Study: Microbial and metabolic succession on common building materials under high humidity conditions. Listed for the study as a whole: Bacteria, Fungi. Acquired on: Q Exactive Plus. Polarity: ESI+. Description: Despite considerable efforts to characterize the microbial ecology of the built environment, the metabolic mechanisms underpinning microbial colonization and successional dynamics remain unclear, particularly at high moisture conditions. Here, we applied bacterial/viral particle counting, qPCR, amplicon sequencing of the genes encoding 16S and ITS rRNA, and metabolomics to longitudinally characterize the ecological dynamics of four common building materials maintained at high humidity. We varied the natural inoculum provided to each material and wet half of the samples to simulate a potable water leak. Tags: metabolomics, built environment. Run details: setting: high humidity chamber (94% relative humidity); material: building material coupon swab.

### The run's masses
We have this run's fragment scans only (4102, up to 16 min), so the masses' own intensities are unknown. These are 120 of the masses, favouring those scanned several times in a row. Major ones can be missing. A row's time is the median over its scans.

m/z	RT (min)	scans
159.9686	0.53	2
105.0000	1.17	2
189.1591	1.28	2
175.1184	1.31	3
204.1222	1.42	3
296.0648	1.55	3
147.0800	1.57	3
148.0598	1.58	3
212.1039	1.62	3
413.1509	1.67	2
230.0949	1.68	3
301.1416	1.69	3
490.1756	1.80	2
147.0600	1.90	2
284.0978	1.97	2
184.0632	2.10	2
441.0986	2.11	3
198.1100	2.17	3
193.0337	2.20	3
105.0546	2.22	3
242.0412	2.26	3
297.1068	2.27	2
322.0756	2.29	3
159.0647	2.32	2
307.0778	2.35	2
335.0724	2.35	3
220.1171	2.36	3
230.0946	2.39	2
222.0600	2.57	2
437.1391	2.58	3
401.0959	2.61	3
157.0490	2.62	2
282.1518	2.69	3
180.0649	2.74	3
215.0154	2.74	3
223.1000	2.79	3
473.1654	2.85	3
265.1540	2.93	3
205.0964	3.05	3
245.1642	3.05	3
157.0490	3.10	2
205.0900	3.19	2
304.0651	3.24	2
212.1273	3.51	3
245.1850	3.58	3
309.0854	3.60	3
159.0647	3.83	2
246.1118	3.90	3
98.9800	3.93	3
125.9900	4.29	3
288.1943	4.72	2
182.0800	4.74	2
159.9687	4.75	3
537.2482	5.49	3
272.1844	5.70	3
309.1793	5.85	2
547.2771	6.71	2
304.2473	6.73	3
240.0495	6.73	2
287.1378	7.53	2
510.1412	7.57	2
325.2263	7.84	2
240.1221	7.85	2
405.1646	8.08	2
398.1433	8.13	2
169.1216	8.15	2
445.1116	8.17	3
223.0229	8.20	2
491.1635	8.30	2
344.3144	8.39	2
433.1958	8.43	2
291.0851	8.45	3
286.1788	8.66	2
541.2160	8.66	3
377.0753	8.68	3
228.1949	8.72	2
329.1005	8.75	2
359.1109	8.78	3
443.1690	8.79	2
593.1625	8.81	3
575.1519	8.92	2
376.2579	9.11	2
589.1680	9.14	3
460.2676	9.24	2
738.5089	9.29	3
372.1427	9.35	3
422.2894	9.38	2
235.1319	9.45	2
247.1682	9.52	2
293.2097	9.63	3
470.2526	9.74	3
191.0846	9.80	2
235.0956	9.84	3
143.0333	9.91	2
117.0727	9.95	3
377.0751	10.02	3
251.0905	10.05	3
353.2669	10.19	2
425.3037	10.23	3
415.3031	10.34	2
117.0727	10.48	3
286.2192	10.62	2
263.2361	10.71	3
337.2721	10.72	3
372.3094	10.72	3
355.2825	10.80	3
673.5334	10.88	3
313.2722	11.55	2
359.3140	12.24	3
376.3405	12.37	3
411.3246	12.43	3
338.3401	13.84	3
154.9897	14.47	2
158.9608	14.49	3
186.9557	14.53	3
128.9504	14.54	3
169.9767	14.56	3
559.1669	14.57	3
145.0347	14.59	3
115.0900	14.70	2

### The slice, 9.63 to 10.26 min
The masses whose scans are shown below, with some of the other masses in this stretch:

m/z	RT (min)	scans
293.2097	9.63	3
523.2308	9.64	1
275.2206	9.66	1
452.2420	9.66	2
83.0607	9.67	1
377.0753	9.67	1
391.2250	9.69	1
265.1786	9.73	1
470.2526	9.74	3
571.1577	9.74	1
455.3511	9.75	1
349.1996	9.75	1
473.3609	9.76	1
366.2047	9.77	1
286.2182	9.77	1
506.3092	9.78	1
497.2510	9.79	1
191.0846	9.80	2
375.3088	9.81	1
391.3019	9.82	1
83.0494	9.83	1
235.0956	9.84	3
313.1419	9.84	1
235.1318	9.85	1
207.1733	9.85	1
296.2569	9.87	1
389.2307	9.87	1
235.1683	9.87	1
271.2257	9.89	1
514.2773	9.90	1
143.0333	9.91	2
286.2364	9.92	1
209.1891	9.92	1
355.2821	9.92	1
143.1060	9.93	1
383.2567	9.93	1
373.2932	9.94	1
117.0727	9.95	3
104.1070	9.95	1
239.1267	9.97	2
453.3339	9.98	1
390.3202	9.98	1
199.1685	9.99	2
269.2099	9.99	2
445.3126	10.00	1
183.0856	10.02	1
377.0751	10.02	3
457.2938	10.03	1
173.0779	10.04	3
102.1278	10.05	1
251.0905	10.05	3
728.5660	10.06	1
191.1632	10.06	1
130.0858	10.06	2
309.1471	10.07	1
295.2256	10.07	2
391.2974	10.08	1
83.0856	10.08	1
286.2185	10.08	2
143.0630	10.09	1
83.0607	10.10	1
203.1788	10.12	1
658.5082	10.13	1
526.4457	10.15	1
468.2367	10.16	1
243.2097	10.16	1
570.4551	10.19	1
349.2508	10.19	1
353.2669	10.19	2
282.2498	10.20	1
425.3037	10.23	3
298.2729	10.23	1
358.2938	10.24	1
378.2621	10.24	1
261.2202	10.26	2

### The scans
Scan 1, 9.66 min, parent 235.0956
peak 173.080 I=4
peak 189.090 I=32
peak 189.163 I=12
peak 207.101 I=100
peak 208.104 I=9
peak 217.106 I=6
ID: Ion formula C13H15O4+; adduct and structure open.

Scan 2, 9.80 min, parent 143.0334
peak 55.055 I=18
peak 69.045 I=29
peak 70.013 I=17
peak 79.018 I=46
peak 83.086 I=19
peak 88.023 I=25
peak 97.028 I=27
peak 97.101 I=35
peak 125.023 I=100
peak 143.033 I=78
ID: Ion C6H7O4+, likely [M+H]+ of C6H6O4; structure open.
Chance of each structure for C6H6O4 [M+H]+: 0.35 5-hydroxymethyl-2-furancarboxylic acid, O=C(O)c1ccc(CO)o1 | 0.65 other

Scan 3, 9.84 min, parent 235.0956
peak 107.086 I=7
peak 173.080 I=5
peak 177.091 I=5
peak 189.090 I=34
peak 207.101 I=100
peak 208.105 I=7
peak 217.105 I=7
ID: Ion formula C13H15O4+; adduct and structure open.

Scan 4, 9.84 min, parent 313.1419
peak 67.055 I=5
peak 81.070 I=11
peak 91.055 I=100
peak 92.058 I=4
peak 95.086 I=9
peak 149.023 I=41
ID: Ion formula C19H21O4+; adduct and structure open.

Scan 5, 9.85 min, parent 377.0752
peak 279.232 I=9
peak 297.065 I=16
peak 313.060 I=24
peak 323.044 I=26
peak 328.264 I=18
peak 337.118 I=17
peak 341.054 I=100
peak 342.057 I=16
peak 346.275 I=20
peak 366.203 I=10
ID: Tentative formulas, best first: C20H13N2O6+ 0.57. The first would be C20H12N2O6 as [M+H]+. Mass differences fit 2 H2O to 341.054, 3 H2O to 323.044, CH2O2 + H2O to 313.060.

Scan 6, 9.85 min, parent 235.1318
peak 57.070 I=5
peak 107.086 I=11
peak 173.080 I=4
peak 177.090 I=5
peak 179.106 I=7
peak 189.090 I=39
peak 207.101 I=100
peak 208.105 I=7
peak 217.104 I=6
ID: Ion formula C14H19O3+; adduct and structure open.

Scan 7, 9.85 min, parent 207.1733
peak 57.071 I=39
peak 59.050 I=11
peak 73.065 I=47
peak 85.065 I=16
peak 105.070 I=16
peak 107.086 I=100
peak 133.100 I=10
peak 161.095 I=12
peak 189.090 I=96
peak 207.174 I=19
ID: Ion formula C14H23O+; adduct and structure open.

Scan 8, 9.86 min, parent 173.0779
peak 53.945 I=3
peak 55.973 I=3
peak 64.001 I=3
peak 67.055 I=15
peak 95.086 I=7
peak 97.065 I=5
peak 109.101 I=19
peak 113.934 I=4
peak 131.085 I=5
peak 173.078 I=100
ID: Ion formula C6H14NaO4+; adduct and structure open. Another ion of the same compound would help confirm this.

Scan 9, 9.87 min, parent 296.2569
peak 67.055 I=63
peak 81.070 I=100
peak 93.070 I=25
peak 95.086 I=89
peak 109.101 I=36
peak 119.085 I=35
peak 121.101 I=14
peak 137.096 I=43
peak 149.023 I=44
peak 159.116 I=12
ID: A weak lead: FA 16:3 ethyl ester, C18H30O2, [M+NH4]+.

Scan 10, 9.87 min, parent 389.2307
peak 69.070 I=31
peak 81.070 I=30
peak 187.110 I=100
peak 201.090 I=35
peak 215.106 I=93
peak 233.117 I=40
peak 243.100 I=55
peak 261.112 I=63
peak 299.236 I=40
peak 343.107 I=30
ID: Ion formula C23H33O5+; adduct and structure open.

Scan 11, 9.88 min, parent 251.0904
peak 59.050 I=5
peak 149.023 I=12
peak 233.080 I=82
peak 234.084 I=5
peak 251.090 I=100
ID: Ion C13H15O5+, likely [M+H]+ of C13H14O5; structure open.
Chance of each structure for C13H14O5 [M+H]+: 0.29 Citrinin, CC1=c2c(C)c(O)c(C(=O)O)c(O)c2=COC1C | 0.05 4-(1,3-benzodioxol-5-yl)-3,3-dimethyl-4-oxobutanoic acid, CC(C)(CC(=O)O)C(=O)c1ccc2c(c1)OCO2 | 0.05 4-(1,3-benzodioxol-5-yl)-2,3-dimethyl-4-oxobutanoic acid, CC(C(=O)O)C(C)C(=O)c1ccc2c(c1)OCO2 | 0.05 4-(1,3-benzodioxol-5-yl)-2,2-dimethyl-4-oxobutanoic acid, CC(C)(CC(=O)c1ccc2c(c1)OCO2)C(=O)O | 0.56 other

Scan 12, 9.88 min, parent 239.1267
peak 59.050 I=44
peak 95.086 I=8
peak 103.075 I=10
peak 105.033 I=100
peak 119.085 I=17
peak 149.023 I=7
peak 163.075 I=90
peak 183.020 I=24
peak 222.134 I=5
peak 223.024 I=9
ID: Ion C13H19O4+, likely [M+H]+ of C13H18O4; structure open.
Chance of each structure for C13H18O4 [M+H]+: 0.14 2-[2-(2-methoxyethoxy)ethoxy]-1-phenylethanone, COCCOCCOCC(=O)c1ccccc1 | 0.09 1-(2-hydroxypropoxy)propan-2-yl benzoate, CC(O)COCC(C)OC(=O)c1ccccc1 | 0.77 other

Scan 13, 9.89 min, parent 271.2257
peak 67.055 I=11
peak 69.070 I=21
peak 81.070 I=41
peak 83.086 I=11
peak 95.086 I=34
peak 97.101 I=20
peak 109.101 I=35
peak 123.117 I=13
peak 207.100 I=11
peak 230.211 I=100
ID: Ion C16H31O3+, likely [M+H]+ of C16H30O3; structure open.

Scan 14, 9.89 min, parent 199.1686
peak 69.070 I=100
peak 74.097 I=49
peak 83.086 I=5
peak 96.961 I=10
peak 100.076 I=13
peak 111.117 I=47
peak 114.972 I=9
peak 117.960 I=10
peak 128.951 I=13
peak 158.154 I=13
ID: Ion C12H23O2+, likely [M+H]+ of C12H22O2; structure open.

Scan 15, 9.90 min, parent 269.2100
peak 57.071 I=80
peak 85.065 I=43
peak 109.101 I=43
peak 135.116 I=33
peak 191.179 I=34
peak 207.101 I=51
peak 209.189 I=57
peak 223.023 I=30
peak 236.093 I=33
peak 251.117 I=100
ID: Ion formula C16H29O3+; adduct and structure open.

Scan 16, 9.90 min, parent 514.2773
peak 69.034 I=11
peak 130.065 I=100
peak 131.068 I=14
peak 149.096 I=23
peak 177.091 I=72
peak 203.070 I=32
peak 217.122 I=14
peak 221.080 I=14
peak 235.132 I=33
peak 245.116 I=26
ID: By mass alone: 130.065 C9H8N+, 69.034 C4H5O+. Often a marker: 130.065 (indole methylene); isomers are possible.

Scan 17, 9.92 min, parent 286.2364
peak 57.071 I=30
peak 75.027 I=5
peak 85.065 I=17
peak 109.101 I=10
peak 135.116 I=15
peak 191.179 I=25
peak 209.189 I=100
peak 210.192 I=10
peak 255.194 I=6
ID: Ion C16H32NO3+, likely [M+NH4]+ of C16H28O3; structure open.

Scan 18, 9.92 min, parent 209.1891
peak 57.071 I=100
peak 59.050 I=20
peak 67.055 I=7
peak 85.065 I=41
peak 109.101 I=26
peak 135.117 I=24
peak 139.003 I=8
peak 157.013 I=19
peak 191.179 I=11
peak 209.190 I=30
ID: Ion formula C14H25O+; adduct and structure open.

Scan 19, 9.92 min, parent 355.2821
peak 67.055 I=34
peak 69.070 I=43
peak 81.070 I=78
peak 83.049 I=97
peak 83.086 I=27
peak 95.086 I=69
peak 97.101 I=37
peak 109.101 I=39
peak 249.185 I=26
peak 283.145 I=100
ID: Ion formula C21H39O4+; adduct and structure open.

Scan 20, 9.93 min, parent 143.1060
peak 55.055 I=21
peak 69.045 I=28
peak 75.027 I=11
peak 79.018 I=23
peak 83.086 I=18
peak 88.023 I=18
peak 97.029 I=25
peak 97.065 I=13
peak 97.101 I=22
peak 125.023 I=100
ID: Ion C8H15O2+, likely [M+H]+ of C8H14O2; structure open.

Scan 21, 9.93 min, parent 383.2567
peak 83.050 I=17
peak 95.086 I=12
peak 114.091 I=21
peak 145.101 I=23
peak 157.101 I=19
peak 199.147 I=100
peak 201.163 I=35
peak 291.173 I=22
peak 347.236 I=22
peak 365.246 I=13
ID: Ion formula C25H35O3+; adduct and structure open.

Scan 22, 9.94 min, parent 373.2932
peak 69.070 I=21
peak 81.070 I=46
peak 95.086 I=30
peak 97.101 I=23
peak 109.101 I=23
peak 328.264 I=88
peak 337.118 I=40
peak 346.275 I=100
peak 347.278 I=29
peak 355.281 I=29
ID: Ion C21H41O5+, likely [M+H]+ of C21H40O5; structure open.

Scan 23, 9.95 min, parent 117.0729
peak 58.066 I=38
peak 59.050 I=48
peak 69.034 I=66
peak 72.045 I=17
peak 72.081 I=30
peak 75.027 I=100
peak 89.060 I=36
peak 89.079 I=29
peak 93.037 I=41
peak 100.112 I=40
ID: Best ion formula, uncertain: C6H13S+. This scan alone may not settle the call. Some main peaks are unassigned, so the spectrum may be mixed.

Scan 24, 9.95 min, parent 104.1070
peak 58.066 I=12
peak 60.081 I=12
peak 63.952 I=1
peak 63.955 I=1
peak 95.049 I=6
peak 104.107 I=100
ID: [M]+ of C5H14NO; a weak lead is Choline, C[N+](C)(C)CCO or something close to it.
Chance of each structure for C5H14NO [M]+: 0.50 Choline, C[N+](C)(C)CCO | 0.50 other

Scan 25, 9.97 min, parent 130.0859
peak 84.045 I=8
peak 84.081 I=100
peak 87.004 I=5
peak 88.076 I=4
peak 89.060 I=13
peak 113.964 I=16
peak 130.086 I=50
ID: Ion C6H12NO2+, likely [M+H]+ of C6H11NO2; structure open.

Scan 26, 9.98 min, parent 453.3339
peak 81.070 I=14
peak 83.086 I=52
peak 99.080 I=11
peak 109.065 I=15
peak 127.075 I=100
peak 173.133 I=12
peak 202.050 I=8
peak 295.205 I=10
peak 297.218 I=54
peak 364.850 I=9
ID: Ion formula C30H45O3+; adduct and structure open.

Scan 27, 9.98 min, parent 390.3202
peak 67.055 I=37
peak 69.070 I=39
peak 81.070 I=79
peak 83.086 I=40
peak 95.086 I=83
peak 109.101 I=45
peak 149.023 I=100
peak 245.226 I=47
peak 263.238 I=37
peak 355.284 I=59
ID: Appears at about the same time as scan 22, and together they fit one molecule, C21H40O5, as [M+H]+ there and [M+NH4]+ here. The ion is then C21H44NO5+.

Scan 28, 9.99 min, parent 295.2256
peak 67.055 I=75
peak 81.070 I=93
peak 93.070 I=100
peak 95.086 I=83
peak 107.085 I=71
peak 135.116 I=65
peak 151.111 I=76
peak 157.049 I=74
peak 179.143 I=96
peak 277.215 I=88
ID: Ion formula C18H31O3+; adduct and structure open. Likely class: Fatty Acyls.

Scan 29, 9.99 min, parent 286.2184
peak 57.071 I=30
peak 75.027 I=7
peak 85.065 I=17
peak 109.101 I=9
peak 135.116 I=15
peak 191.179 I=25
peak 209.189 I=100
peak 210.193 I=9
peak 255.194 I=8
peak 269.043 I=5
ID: Tentative formulas, best first: C16H32NOS+ 0.86. The first would be C16H31NOS as [M+H]+. By mass alone: 109.101 C8H13+, 85.065 C5H9O+, 57.071 C4H9+.

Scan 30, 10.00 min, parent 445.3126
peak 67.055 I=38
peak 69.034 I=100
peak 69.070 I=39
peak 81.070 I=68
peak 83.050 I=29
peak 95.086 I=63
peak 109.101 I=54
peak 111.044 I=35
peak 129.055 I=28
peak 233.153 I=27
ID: A weak lead: FA 18:2 ester of mannitol, C24H44O7, [M+H]+.

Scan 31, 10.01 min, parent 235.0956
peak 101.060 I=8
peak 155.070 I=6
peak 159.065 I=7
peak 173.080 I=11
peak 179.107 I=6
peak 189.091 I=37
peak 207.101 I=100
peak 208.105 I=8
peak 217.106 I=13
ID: Ion formula C13H15O4+; adduct and structure open.

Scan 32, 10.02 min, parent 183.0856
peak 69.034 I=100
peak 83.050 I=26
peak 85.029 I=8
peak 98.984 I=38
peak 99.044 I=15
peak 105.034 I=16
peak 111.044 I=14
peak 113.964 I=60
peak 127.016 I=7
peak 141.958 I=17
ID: [M+H]+ of C6H14O6; a weak lead is Mannitol, OCC(O)C(O)C(O)C(O)CO or something close to it.

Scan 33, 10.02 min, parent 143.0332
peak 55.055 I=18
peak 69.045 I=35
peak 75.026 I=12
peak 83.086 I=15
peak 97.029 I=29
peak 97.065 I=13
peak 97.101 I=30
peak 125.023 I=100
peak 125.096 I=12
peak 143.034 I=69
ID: Ion C6H7O4+, likely [M+H]+ of C6H6O4; structure open.
Chance of each structure for C6H6O4 [M+H]+: 0.35 5-hydroxymethyl-2-furancarboxylic acid, O=C(O)c1ccc(CO)o1 | 0.65 other

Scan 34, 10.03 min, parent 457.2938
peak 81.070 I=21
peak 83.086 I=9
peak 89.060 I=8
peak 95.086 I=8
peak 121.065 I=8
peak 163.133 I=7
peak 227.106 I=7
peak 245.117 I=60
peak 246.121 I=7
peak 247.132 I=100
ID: Ion C28H41O5+, likely [M+H]+ of C28H40O5; structure open. This scan alone may not settle the call.
Chance of each structure for C28H40O5 [M+H]+: 0.24 Aszonapyrone A, C=C1CCC2C(C)(CCC3C(C)(C)C(OC(C)=O)CCC32C)C1Cc1c(O)cc(C)oc1=O | 0.17 Chevalone C, CC(=O)OC1CCC2(C)C(CCC3(C)C4Cc5c(oc(C)cc5=O)OC4(C)CCC32)C1(C)C | 0.10 Chevalone B, CC(=O)OC1CCC2(C)C(CCC3(C)C4Cc5c(cc(C)oc5=O)OC4(C)CCC32)C1(C)C | 0.06 Sartorypyrone A, C=C1CCC(OC(C)=O)C(C)(C)C1CCC(C)=CCCC(C)=CCc1c(O)cc(C)oc1=O | 0.04 sartorypyrone G, C=C1CCC2C(C)(C)C(OC(C)=O)CCC2(C)C1CCC(C)=CCc1c(O)cc(C)oc1=O | 0.39 other

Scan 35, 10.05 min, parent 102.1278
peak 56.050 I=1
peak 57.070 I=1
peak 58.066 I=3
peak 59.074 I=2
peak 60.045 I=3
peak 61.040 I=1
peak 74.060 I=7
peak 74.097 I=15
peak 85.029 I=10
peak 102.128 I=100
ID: Ion C6H16N+, likely [M+H]+ of C6H15N; structure open.

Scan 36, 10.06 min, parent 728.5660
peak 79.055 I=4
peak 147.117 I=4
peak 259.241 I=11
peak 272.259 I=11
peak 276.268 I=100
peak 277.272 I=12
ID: Lipid HexCer 35:2;O3 (C41H77NO9, [M+H]+); chains and positions are not fixed.

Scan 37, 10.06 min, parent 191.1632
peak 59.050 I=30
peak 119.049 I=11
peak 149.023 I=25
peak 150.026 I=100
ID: Best ion formula, uncertain: C10H23O3+. Some main peaks are unassigned, so the spectrum may be mixed.

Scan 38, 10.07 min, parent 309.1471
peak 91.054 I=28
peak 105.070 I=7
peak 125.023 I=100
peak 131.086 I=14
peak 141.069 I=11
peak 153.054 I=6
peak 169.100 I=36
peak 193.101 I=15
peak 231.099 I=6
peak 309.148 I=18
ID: Ion formula C20H21O3+; adduct and structure open.

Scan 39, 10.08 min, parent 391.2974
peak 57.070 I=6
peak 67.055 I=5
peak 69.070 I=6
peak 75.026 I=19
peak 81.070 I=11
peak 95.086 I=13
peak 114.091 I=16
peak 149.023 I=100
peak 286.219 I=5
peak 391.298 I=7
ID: Best ion formula, uncertain: C28H39O+. Another ion of the same compound would help confirm this. Some main peaks are unassigned, so the spectrum may be mixed.

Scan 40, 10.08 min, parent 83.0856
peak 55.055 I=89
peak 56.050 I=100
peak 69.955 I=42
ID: Ion formula C6H11+; adduct and structure open. Possibly formed in the source.

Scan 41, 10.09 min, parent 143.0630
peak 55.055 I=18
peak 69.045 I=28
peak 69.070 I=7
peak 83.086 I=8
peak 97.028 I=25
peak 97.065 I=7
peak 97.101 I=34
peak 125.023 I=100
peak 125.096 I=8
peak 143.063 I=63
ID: Best ion formula, uncertain: C6H11N2S+. This spectrum alone may not be enough to confirm it.

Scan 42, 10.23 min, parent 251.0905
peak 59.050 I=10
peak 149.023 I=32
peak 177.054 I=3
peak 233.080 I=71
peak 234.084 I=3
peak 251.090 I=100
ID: Ion C13H15O5+, likely [M+H]+ of C13H14O5; structure open.
Chance of each structure for C13H14O5 [M+H]+: 0.29 Citrinin, CC1=c2c(C)c(O)c(C(=O)O)c(O)c2=COC1C | 0.05 4-(1,3-benzodioxol-5-yl)-3,3-dimethyl-4-oxobutanoic acid, CC(C)(CC(=O)O)C(=O)c1ccc2c(c1)OCO2 | 0.05 4-(1,3-benzodioxol-5-yl)-2,3-dimethyl-4-oxobutanoic acid, CC(C(=O)O)C(C)C(=O)c1ccc2c(c1)OCO2 | 0.05 4-(1,3-benzodioxol-5-yl)-2,2-dimethyl-4-oxobutanoic acid, CC(C)(CC(=O)c1ccc2c(c1)OCO2)C(=O)O | 0.56 other

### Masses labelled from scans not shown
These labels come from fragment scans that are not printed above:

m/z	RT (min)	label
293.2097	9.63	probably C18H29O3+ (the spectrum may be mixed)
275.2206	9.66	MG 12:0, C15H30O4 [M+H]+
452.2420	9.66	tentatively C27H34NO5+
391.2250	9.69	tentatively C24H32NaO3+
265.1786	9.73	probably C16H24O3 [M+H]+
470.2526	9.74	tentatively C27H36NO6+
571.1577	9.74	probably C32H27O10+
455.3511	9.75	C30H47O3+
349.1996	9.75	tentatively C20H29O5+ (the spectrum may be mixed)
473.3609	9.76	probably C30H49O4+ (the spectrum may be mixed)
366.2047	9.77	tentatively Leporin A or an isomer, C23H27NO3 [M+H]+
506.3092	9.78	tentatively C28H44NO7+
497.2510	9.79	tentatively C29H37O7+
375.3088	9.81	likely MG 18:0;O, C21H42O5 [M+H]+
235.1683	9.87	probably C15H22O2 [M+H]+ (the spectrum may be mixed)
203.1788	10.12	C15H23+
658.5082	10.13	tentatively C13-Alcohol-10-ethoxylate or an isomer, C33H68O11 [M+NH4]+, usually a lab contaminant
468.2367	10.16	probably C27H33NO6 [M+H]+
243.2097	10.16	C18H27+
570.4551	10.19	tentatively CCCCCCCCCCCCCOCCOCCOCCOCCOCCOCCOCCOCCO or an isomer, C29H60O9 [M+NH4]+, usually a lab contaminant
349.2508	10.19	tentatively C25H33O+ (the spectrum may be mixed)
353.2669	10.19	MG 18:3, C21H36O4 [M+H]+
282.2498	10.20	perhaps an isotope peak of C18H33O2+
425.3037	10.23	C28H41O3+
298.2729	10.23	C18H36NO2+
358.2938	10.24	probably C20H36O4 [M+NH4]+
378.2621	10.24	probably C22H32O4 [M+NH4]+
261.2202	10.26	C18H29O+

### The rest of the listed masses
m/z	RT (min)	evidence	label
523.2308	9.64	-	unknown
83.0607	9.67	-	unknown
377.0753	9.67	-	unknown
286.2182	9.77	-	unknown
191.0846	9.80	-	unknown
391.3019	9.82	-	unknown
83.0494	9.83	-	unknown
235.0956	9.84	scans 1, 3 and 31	C13H15O4+
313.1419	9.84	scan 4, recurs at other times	C19H21O4+ (perhaps background, or a peak's tail)
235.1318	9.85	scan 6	C14H19O3+
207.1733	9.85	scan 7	C14H23O+
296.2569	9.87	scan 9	tentatively FA 16:3 ethyl ester, C18H30O2 [M+NH4]+
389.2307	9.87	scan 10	C23H33O5+
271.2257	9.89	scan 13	probably C16H30O3 [M+H]+
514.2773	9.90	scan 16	unknown
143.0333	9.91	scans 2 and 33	probably C6H6O4 [M+H]+
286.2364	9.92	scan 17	probably C16H28O3 [M+NH4]+
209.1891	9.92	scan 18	C14H25O+
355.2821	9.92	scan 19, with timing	probably [M+H-H2O]+ of the molecule that gives 373.2932 (C21H40O5)
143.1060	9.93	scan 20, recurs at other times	probably C8H14O2 [M+H]+ (perhaps background, or a peak's tail)
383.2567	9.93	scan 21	C25H35O3+
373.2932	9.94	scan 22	probably C21H40O5 [M+H]+
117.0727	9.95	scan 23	tentatively C6H13S+ (the spectrum may be mixed)
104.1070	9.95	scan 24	tentatively Choline or an isomer, C5H14NO [M]+
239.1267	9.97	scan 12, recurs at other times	probably C13H18O4 [M+H]+ (perhaps background, or a peak's tail)
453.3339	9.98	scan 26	C30H45O3+
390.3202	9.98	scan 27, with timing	probably [M+NH4]+ of the molecule that gives 373.2932 (C21H40O5)
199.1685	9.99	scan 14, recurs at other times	probably C12H22O2 [M+H]+ (perhaps background, or a peak's tail)
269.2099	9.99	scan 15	probably C16H29O3+
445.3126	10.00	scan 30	tentatively FA 18:2 ester of mannitol, C24H44O7 [M+H]+
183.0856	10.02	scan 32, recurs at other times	tentatively Mannitol or an isomer, C6H14O6 [M+H]+ (perhaps background, or a peak's tail)
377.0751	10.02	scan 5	unknown
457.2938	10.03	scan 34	probably C28H40O5 [M+H]+
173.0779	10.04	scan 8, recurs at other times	probably C6H14NaO4+ (perhaps background, or a peak's tail)
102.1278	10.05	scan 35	probably C6H15N [M+H]+
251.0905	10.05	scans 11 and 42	probably C13H14O5 [M+H]+
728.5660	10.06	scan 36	HexCer 35:2;O3, C41H77NO9 [M+H]+
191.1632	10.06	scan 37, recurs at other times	tentatively C10H23O3+ (the spectrum may be mixed) (perhaps background, or a peak's tail)
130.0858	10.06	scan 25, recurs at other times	probably C6H11NO2 [M+H]+ (perhaps background, or a peak's tail)
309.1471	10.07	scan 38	C20H21O3+
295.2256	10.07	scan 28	C18H31O3+
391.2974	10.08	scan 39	tentatively C28H39O+ (the spectrum may be mixed)
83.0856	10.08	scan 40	probably C6H11+
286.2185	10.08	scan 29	unknown
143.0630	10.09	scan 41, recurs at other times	tentatively C6H11N2S+ (perhaps background, or a peak's tail)
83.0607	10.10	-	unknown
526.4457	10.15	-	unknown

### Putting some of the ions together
- At 9.94 min, 3 masses probably come from one molecule, C21H40O5: 373.2932 [M+H]+, 390.3202 [M+NH4]+ and 355.2821 [M+H-H2O]+.